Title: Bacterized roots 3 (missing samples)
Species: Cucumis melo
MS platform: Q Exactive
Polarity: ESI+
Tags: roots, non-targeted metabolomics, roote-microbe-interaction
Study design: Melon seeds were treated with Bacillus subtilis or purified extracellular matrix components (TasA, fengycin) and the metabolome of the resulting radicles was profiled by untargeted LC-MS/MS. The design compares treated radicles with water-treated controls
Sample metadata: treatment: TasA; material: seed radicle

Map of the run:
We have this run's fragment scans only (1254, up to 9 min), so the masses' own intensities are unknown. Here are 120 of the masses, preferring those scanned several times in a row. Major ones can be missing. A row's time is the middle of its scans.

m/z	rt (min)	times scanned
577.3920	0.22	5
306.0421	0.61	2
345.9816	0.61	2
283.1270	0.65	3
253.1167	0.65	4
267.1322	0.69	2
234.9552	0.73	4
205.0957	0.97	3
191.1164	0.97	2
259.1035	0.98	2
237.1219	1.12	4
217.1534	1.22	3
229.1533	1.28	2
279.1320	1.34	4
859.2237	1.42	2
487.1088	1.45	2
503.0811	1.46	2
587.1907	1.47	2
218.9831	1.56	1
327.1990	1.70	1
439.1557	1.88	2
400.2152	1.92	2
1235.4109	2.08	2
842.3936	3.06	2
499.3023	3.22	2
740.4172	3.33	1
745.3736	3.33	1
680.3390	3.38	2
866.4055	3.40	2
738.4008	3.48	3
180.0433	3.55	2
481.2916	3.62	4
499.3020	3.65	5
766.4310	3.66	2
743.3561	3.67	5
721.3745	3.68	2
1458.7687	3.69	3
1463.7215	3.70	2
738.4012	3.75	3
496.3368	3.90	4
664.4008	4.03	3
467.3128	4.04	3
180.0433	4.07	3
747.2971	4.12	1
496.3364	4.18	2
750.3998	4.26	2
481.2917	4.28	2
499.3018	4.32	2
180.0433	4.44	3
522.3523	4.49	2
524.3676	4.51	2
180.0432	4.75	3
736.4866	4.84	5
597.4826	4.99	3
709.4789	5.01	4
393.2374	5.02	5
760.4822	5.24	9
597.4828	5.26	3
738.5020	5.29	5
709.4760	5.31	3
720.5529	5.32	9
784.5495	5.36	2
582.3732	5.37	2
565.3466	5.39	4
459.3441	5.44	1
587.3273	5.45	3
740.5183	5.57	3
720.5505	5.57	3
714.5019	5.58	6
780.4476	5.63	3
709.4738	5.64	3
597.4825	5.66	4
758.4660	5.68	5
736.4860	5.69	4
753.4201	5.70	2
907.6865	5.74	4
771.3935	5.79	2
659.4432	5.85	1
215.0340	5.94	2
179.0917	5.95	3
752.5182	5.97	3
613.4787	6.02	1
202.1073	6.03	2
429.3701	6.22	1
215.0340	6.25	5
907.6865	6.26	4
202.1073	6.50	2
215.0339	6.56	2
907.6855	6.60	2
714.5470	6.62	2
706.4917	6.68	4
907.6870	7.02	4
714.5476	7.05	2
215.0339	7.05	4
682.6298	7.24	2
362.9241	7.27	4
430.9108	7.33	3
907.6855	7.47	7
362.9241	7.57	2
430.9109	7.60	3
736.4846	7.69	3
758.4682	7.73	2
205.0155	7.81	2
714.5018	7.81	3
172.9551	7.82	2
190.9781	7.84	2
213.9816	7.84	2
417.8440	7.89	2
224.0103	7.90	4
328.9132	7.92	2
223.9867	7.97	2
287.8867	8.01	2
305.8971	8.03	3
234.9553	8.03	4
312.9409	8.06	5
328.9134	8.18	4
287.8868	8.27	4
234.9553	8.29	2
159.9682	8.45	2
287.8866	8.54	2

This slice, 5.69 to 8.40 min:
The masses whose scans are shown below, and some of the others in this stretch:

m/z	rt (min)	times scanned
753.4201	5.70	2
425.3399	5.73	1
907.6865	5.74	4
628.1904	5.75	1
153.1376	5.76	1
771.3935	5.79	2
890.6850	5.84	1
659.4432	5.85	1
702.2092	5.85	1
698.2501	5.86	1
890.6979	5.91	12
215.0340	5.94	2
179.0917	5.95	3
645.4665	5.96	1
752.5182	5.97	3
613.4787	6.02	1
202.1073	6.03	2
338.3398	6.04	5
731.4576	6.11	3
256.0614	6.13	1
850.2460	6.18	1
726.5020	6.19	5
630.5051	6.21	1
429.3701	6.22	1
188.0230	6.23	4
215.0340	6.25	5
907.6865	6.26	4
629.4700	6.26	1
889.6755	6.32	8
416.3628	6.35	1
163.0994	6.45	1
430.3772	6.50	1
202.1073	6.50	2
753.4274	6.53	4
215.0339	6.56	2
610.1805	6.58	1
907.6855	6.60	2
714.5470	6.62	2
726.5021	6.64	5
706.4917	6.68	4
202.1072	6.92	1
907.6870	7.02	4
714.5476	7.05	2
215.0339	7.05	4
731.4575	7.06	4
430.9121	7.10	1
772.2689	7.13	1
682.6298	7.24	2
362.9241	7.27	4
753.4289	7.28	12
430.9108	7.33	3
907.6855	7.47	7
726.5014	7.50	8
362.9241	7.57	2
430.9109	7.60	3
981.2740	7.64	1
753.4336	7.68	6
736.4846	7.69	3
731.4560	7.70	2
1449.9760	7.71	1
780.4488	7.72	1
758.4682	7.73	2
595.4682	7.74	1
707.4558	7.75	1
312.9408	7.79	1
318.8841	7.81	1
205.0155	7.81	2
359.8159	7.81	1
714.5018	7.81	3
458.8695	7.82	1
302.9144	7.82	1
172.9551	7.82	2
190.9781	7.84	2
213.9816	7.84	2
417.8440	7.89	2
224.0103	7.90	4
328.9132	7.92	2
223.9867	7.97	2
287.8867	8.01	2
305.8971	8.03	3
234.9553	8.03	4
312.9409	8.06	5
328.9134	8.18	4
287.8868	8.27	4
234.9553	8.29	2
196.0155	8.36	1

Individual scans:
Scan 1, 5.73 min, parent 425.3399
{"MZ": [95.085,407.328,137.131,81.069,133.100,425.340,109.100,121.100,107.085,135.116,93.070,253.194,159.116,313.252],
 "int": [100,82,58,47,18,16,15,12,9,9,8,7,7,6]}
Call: The ion is C29H45O2+. Likely class: Steroids and steroid derivatives.
Peaks: 81.069 = C6H9+ | 93.070 = C7H9+ | 95.085 = C7H11+ | 107.085 = C8H11+ | 109.100 = C8H13+ | 121.100 = C9H13+ | 133.100 = C10H13+ | 135.116 = C10H15+ | 137.131 = C10H17+ | 159.116 = C12H15+ | 253.194 = C19H25+ loss of C10H20O2 | 313.252 = C22H33O+ loss of C7H12O | 407.328 = C29H43O+ loss of H2O | 425.340 = C29H45O2+ precursor

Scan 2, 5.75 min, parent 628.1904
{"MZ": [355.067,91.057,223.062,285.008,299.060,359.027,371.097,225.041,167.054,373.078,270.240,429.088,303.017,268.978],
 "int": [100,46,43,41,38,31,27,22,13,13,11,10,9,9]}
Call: Reads as siloxane background ion.

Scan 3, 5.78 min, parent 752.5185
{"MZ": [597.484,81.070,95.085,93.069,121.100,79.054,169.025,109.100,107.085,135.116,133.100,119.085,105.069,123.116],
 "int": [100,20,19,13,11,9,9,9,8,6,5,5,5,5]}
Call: The ion is C42H75NO8P+.
Peaks: 79.054 = C6H7+ | 81.070 = C6H9+ | 93.069 = C7H9+ | 95.085 = C7H11+ | 105.069 = C8H9+ | 107.085 = C8H11+ | 109.100 = C8H13+ | 119.085 = C9H11+ | 121.100 = C9H13+ | 123.116 = C9H15+ | 133.100 = C10H13+ | 135.116 = C10H15+ | 169.025 = C4H10O5P+

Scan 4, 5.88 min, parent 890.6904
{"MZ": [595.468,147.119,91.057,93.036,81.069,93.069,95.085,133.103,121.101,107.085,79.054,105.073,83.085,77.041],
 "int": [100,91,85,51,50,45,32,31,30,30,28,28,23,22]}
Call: Fragments with one fitting formula: 121.101 C9H13+, 107.085 C8H11+, 95.085 C7H11+, 93.069 C7H9+, 83.085 C6H11+, 81.069 C6H9+, 79.054 C6H7+. No formula scored well. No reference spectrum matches.

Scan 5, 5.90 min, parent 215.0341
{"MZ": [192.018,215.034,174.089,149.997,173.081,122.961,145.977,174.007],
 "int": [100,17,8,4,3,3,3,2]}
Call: Reads as iron adduct ion (FeC6H13N3O2+).

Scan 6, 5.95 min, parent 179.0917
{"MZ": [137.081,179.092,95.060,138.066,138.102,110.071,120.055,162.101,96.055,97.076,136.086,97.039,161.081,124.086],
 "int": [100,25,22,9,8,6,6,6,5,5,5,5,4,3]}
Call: The ion is C8H11N4O+.
Peaks: 95.060 = C5H7N2+ loss of C3H4N2O | 96.055 = C4H6N3+ loss of C4H5NO | 97.039 = C4H5N2O+ loss of C4H6N2 | 97.076 = C5H9N2+ loss of C3H2N2O | 110.071 = C5H8N3+ loss of C3H3NO | 120.055 = C6H6N3+ loss of C2H5NO | 136.086 = C7H10N3+ loss of HNCO | 137.081 = C6H9N4+ loss of C2H2O | 138.066 = C6H8N3O+ loss of C2H3N | 179.092 = C8H11N4O+ precursor

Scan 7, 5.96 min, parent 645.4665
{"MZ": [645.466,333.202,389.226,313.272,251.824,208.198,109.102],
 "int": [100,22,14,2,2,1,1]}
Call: Best ion formula, uncertain: C37H66NaO7+.
Peaks: 313.272 = C19H37O3+ | 333.202 = C18H30NaO4+ | 645.466 = C37H66NaO7+ precursor

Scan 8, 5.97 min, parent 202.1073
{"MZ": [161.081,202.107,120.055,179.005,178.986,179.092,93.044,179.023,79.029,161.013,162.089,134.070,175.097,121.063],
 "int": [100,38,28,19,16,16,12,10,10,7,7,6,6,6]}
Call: Best ion formula, uncertain: C10H12N5+.
Peaks: 79.029 = C4H3N2+ loss of C6H9N3 | 93.044 = C5H5N2+ loss of C5H7N3 | 120.055 = C6H6N3+ loss of C4H6N2 | 134.070 = C7H8N3+ loss of C3H4N2 | 161.081 = C8H9N4+ loss of C2H3N | 175.097 = C9H11N4+ loss of HCN | 202.107 = C10H12N5+ precursor

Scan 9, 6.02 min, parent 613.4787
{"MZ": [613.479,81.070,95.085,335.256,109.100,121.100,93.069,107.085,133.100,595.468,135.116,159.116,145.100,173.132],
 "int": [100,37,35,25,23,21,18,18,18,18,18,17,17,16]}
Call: The ion is C39H65O5+. Likely class: Glycerolipids.
Peaks: 81.070 = C6H9+ | 93.069 = C7H9+ | 95.085 = C7H11+ | 107.085 = C8H11+ | 109.100 = C8H13+ | 121.100 = C9H13+ | 133.100 = C10H13+ | 135.116 = C10H15+ | 145.100 = C11H13+ | 159.116 = C12H15+ | 173.132 = C13H17+ | 335.256 = C21H35O3+ | 595.468 = C39H63O4+ loss of H2O | 613.479 = C39H65O5+ precursor

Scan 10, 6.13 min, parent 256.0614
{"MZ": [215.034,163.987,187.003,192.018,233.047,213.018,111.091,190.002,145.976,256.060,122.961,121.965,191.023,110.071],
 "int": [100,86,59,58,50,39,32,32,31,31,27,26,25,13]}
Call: Reads as iron adduct ion (FeC8H16N4O2+).

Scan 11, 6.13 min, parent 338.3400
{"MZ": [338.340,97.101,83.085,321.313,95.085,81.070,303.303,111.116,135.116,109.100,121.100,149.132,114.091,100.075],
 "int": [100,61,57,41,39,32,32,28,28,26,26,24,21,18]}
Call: Ion C22H44NO+, likely [M+H]+ of C22H43NO; structure open. Likely class: Fatty Acyls.
Peaks: 81.070 = C6H9+ | 83.085 = C6H11+ | 95.085 = C7H11+ | 97.101 = C7H13+ | 100.075 = C5H10NO+ | 109.100 = C8H13+ | 111.116 = C8H15+ | 114.091 = C6H12NO+ | 121.100 = C9H13+ | 135.116 = C10H15+ | 149.132 = C11H17+ | 303.303 = C22H39+ loss of H2O + NH3 | 321.313 = C22H41O+ loss of NH3 | 338.340 = C22H44NO+ precursor

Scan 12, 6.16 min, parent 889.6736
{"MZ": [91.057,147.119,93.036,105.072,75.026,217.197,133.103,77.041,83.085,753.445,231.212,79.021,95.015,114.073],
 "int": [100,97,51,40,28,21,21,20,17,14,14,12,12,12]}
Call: Fragments with one fitting formula: 83.085 C6H11+. No formula scored well. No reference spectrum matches.

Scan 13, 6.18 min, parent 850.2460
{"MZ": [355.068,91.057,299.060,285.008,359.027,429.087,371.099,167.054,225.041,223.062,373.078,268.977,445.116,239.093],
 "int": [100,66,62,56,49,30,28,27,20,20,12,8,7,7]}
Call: Reads as siloxane background ion.

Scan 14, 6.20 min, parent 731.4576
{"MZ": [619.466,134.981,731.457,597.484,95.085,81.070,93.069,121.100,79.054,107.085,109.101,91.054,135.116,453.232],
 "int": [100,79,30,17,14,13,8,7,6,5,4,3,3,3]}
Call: Ion C40H69NaO8P+, likely [M+Na]+ of C40H69O8P; structure open. Likely class: Glycerophospholipids.
Peaks: 79.054 = C6H7+ | 81.070 = C6H9+ | 93.069 = C7H9+ | 95.085 = C7H11+ | 107.085 = C8H11+ | 109.101 = C8H13+ | 121.100 = C9H13+ | 134.981 = CH5NaO4P+ | 597.484 = C39H65O4+ loss of CH4NaO4P | 731.457 = C40H69NaO8P+ precursor

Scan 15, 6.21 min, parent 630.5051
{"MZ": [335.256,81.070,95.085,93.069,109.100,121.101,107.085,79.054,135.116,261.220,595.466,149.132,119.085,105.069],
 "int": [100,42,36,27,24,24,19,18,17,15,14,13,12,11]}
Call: [M+NH4]+ of DG 18:3_18:3, C39H64O5 (rule-based lipid annotation).
Peaks: 79.054 = C6H7+ | 81.070 = C6H9+ | 93.069 = C7H9+ | 95.085 = C7H11+ | 105.069 = C8H9+ | 107.085 = C8H11+ | 109.100 = C8H13+ | 119.085 = C9H11+ | 121.101 = C9H13+ | 135.116 = C10H15+ | 149.132 = C11H17+ | 261.220 = C18H29O+ | 335.256 = C21H35O3+ | 595.466 = C39H63O4+ loss of H2O + NH3

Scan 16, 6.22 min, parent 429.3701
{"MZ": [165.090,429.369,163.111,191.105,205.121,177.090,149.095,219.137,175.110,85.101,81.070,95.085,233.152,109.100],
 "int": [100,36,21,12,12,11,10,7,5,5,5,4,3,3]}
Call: The ion is C29H49O2+. Likely class: Prenol lipids.
Peaks: 81.070 = C6H9+ | 85.101 = C6H13+ | 95.085 = C7H11+ | 149.095 = C10H13O+ | 163.111 = C11H15O+ | 165.090 = C10H13O2+ | 175.110 = C12H15O+ | 177.090 = C11H13O2+ | 191.105 = C12H15O2+ | 205.121 = C13H17O2+ | 219.137 = C14H19O2+ | 429.369 = C29H49O2+ precursor

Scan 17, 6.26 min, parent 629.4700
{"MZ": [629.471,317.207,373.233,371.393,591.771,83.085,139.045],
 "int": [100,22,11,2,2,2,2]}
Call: Ion C37H66NaO6+, likely [M+Na]+ of C37H66O6; structure open. Likely class: Glycerolipids.
Peaks: 83.085 = C6H11+ | 317.207 = C18H30NaO3+ | 373.233 = C21H34NaO4+ | 629.471 = C37H66NaO6+ precursor

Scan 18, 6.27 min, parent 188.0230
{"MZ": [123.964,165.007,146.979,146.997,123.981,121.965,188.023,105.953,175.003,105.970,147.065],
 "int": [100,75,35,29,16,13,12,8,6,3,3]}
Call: Reads as iron adduct ion (FeC5H12N2O2+).

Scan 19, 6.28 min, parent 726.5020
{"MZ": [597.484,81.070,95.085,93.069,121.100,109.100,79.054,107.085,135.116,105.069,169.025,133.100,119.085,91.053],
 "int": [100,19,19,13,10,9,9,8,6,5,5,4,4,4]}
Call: Tentatively CCC=CCC=CCC=CCCCCCCCC(=O)OC(COC(=O)CCCCCCCC=CCC=CCCCCC)COP(=O)(O)OC or a related isomer (C40H69O8P, [M+NH4]+). Likely class: Glycerophospholipids.
Peaks: 79.054 = C6H7+ | 81.070 = C6H9+ | 91.053 = C7H7+ | 93.069 = C7H9+ | 95.085 = C7H11+ | 105.069 = C8H9+ | 107.085 = C8H11+ | 109.100 = C8H13+ | 119.085 = C9H11+ | 121.100 = C9H13+ | 133.100 = C10H13+ | 135.116 = C10H15+ | 169.025 = C4H10O5P+

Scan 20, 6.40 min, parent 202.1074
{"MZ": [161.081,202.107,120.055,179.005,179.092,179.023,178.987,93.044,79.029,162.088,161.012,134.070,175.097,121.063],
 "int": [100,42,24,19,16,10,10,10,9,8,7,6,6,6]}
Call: The ion is C10H12N5+.
Peaks: 79.029 = C4H3N2+ loss of C6H9N3 | 93.044 = C5H5N2+ loss of C5H7N3 | 120.055 = C6H6N3+ loss of C4H6N2 | 134.070 = C7H8N3+ loss of C3H4N2 | 161.081 = C8H9N4+ loss of C2H3N | 175.097 = C9H11N4+ loss of HCN | 202.107 = C10H12N5+ precursor

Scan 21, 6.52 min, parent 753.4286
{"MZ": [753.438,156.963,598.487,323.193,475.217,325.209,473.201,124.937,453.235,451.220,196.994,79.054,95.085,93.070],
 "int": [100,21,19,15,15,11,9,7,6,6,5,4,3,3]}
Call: Fragments with one fitting formula: 95.085 C7H11+, 93.070 C7H9+, 79.054 C6H7+. No formula scored well. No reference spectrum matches.

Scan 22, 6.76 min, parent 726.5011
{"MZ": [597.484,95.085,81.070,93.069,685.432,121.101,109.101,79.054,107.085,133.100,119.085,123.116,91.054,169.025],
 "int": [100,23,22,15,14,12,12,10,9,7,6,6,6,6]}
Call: Tentatively CCC=CCC=CCC=CCCCCCCCC(=O)OC(COC(=O)CCCCCCCC=CCC=CCCCCC)COP(=O)(O)OC or a related isomer (C40H69O8P, [M+NH4]+). Likely class: Glycerophospholipids.
Peaks: 79.054 = C6H7+ | 81.070 = C6H9+ | 91.054 = C7H7+ | 93.069 = C7H9+ | 95.085 = C7H11+ | 107.085 = C8H11+ | 109.101 = C8H13+ | 119.085 = C9H11+ | 121.101 = C9H13+ | 123.116 = C9H15+ | 133.100 = C10H13+ | 169.025 = C4H10O5P+ | 597.484 = C39H65O4+

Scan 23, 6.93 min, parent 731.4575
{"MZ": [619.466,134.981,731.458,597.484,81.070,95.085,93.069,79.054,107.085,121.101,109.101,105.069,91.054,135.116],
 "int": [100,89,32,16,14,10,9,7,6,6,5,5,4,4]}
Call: Ion C40H69NaO8P+, likely [M+Na]+ of C40H69O8P; structure open.
Peaks: 79.054 = C6H7+ | 81.070 = C6H9+ | 91.054 = C7H7+ | 93.069 = C7H9+ | 95.085 = C7H11+ | 105.069 = C8H9+ | 107.085 = C8H11+ | 109.101 = C8H13+ | 121.101 = C9H13+ | 134.981 = CH5NaO4P+ | 597.484 = C39H65O4+ loss of CH4NaO4P | 731.458 = C40H69NaO8P+ precursor

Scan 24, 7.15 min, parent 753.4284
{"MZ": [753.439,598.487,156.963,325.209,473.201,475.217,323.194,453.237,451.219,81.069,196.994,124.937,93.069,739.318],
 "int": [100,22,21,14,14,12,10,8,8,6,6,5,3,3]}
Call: Fragments with one fitting formula: 93.069 C7H9+, 81.069 C6H9+. No formula scored well. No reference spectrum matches.

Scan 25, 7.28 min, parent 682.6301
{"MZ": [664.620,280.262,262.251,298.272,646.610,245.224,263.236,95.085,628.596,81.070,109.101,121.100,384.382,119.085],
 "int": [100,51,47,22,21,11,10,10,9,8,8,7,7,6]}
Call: Ion C42H84NO5+, likely [M+H]+ of C42H83NO5; structure open.
Peaks: 81.070 = C6H9+ | 95.085 = C7H11+ | 109.101 = C8H13+ | 119.085 = C9H11+ | 121.100 = C9H13+ | 245.224 = C18H29+ | 262.251 = C18H32N+ | 263.236 = C18H31O+ | 280.262 = C18H34NO+ | 298.272 = C18H36NO2+ | 384.382 = C24H50NO2+ | 646.610 = C42H80NO3+ loss of 2 H2O | 664.620 = C42H82NO4+ loss of H2O

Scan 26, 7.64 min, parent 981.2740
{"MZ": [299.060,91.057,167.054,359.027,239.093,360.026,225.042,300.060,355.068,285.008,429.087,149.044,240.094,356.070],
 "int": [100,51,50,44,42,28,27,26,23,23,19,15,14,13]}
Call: Reads as siloxane background ion.

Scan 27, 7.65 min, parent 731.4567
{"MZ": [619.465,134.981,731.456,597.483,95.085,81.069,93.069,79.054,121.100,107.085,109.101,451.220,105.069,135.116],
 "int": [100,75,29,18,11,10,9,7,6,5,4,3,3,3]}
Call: Ion C40H69NaO8P+, likely [M+Na]+ of C40H69O8P; structure open.
Peaks: 79.054 = C6H7+ | 81.069 = C6H9+ | 93.069 = C7H9+ | 95.085 = C7H11+ | 107.085 = C8H11+ | 121.100 = C9H13+ | 134.981 = CH5NaO4P+ | 731.456 = C40H69NaO8P+ precursor

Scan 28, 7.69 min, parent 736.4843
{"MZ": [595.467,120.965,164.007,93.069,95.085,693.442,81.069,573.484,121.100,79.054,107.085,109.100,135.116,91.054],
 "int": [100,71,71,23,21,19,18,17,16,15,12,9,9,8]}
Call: The ion is C39H72NNaO8P+. Likely class: Glycerophospholipids.
Peaks: 79.054 = C6H7+ | 81.069 = C6H9+ | 91.054 = C7H7+ | 93.069 = C7H9+ | 95.085 = C7H11+ | 107.085 = C8H11+ | 109.100 = C8H13+ | 121.100 = C9H13+ | 135.116 = C10H15+ | 164.007 = C2H8NNaO4P+ | 573.484 = C37H65O4+ loss of C2H7NNaO4P | 693.442 = C37H67NaO8P+ loss of C2H5N

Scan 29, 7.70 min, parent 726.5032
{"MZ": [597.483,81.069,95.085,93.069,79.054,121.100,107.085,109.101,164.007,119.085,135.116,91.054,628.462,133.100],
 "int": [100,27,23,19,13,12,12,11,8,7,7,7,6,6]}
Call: Tentatively CCC=CCC=CCC=CCCCCCCCC(=O)OC(COC(=O)CCCCCCCC=CCC=CCCCCC)COP(=O)(O)OC or a related isomer (C40H69O8P, [M+NH4]+). Likely class: Glycerophospholipids.
Peaks: 79.054 = C6H7+ | 81.069 = C6H9+ | 91.054 = C7H7+ | 93.069 = C7H9+ | 95.085 = C7H11+ | 107.085 = C8H11+ | 109.101 = C8H13+ | 119.085 = C9H11+ | 121.100 = C9H13+ | 133.100 = C10H13+ | 135.116 = C10H15+

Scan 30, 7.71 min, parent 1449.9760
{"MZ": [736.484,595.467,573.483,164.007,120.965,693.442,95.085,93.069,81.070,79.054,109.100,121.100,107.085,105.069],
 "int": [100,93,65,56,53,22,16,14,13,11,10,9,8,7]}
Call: The ion is C78H144N2NaO16P2+. This ion alone may not settle the call. Some main peaks are unassigned, so the spectrum may be mixed.

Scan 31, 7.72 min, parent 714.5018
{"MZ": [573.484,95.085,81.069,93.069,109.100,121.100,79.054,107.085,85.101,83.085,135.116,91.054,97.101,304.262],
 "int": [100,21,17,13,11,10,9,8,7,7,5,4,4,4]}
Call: Fragments are those of a phosphatidylethanolamine. Mass fits PE 34:3, C39H72NO8P, as [M+H]+.
Peaks: 79.054 = C6H7+ | 81.069 = C6H9+ | 83.085 = C6H11+ | 85.101 = C6H13+ | 91.054 = C7H7+ | 93.069 = C7H9+ | 95.085 = C7H11+ | 97.101 = C7H13+ | 107.085 = C8H11+ | 109.100 = C8H13+ | 121.100 = C9H13+ | 135.116 = C10H15+ | 304.262 = C20H34NO+ | 573.484 = C37H65O4+ loss of C2H8NO4P

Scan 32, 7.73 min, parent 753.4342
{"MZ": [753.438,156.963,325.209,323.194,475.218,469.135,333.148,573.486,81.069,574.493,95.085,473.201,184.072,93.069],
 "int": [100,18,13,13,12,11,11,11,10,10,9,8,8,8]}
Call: Fragments with one fitting formula: 95.085 C7H11+, 93.069 C7H9+, 81.069 C6H9+. No formula scored well. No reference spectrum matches.

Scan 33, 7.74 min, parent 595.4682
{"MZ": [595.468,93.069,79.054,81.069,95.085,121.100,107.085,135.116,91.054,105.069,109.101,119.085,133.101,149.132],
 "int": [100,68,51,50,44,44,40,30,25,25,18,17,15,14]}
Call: The ion is C39H63O4+. Likely class: Glycerolipids.
Peaks: 79.054 = C6H7+ | 81.069 = C6H9+ | 91.054 = C7H7+ | 93.069 = C7H9+ | 95.085 = C7H11+ | 105.069 = C8H9+ | 107.085 = C8H11+ | 109.101 = C8H13+ | 119.085 = C9H11+ | 121.100 = C9H13+ | 133.101 = C10H13+ | 135.116 = C10H15+ | 149.132 = C11H17+ | 595.468 = C39H63O4+ precursor

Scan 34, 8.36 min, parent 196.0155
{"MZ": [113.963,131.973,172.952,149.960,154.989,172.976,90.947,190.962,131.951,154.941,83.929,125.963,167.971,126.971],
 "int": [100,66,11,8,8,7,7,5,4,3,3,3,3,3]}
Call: Reads as inorganic or metal-containing ion.

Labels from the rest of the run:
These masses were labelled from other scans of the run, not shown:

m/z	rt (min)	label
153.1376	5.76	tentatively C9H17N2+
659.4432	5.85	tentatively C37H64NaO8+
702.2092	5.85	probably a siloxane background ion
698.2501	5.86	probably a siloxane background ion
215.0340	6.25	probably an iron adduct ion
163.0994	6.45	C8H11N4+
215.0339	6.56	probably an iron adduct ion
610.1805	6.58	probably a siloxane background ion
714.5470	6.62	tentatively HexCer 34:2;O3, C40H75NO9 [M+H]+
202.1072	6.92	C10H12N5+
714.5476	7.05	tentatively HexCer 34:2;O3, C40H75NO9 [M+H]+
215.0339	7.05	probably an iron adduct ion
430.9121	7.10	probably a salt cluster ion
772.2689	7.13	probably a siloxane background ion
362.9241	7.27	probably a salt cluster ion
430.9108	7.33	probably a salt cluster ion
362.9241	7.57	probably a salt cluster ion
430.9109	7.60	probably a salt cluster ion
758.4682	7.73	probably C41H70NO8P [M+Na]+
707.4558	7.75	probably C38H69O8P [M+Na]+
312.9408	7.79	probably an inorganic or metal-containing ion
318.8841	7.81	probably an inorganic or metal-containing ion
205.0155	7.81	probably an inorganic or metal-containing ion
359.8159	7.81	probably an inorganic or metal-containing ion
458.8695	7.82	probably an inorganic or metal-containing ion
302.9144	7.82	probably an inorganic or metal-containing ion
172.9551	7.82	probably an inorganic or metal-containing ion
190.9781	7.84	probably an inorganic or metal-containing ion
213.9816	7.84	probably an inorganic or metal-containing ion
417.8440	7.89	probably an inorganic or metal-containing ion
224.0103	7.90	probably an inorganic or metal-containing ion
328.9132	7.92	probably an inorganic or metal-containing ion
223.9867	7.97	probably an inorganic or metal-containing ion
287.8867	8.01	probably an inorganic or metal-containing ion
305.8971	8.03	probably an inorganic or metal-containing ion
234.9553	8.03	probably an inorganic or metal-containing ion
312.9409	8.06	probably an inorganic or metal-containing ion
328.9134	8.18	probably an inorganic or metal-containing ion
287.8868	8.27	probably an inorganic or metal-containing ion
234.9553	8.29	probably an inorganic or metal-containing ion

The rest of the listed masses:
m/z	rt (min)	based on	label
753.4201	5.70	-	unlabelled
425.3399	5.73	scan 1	C29H45O2+
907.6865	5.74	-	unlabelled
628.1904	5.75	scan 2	probably a siloxane background ion
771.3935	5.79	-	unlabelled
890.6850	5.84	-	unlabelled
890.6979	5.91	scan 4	unlabelled
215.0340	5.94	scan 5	probably an iron adduct ion
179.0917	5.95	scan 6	C8H11N4O+
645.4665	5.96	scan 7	tentatively C37H66NaO7+
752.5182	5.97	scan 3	C42H75NO8P+
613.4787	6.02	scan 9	C39H65O5+
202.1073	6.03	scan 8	tentatively C10H12N5+
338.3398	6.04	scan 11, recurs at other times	probably C22H43NO [M+H]+ (perhaps background, or a peak's tail)
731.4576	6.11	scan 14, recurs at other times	probably C40H69O8P [M+Na]+ (perhaps background, or a peak's tail)
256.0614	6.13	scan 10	probably an iron adduct ion
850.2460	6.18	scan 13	probably a siloxane background ion
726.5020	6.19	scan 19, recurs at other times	tentatively CCC=CCC=CCC=CCCCCCCCC(=O)OC(COC(=O)CCCCCCCC=CCC=CCCCCC)COP(=O)(O)OC or an isomer, C40H69O8P [M+NH4]+ (perhaps background, or a peak's tail)
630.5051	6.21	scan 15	DG 18:3_18:3, C39H64O5 [M+NH4]+
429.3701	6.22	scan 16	C29H49O2+
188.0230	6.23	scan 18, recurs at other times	probably an iron adduct ion (perhaps background, or a peak's tail)
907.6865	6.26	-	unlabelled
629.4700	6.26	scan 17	probably C37H66O6 [M+Na]+
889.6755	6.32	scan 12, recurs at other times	unlabelled (perhaps background, or a peak's tail)
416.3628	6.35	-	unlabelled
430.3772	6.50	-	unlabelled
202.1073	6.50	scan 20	C10H12N5+
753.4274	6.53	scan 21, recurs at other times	unlabelled (perhaps background, or a peak's tail)
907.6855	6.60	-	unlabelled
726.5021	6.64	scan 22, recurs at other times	tentatively CCC=CCC=CCC=CCCCCCCCC(=O)OC(COC(=O)CCCCCCCC=CCC=CCCCCC)COP(=O)(O)OC or an isomer, C40H69O8P [M+NH4]+ (perhaps background, or a peak's tail)
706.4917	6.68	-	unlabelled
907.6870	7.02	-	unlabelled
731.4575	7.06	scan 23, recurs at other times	probably C40H69O8P [M+Na]+ (perhaps background, or a peak's tail)
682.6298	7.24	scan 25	probably C42H83NO5 [M+H]+
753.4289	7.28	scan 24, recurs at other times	unlabelled (perhaps background, or a peak's tail)
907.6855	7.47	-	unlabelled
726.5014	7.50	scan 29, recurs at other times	tentatively CCC=CCC=CCC=CCCCCCCCC(=O)OC(COC(=O)CCCCCCCC=CCC=CCCCCC)COP(=O)(O)OC or an isomer, C40H69O8P [M+NH4]+ (perhaps background, or a peak's tail)
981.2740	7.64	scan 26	probably a siloxane background ion
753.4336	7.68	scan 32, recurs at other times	unlabelled (perhaps background, or a peak's tail)
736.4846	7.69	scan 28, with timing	C39H72NNaO8P+, though it may just be [M+H]+ of the molecule that gives 758.4682 (C41H70NO8P)
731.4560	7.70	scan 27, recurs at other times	probably C40H69O8P [M+Na]+ (perhaps background, or a peak's tail)
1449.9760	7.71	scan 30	probably C78H144N2NaO16P2+ (the spectrum may be mixed)
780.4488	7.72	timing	probably [M+2Na-H]+ of the molecule that gives 758.4682 (C41H70NO8P)
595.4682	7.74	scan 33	C39H63O4+
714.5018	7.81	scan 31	PE 34:3, C39H72NO8P [M+H]+
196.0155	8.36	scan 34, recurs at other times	probably an inorganic or metal-containing ion (perhaps background, or a peak's tail)

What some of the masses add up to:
- At 7.73 min, 2 masses probably come from one molecule, C41H70NO8P: 758.4682 [M+Na]+ and 780.4488 [M+2Na-H]+.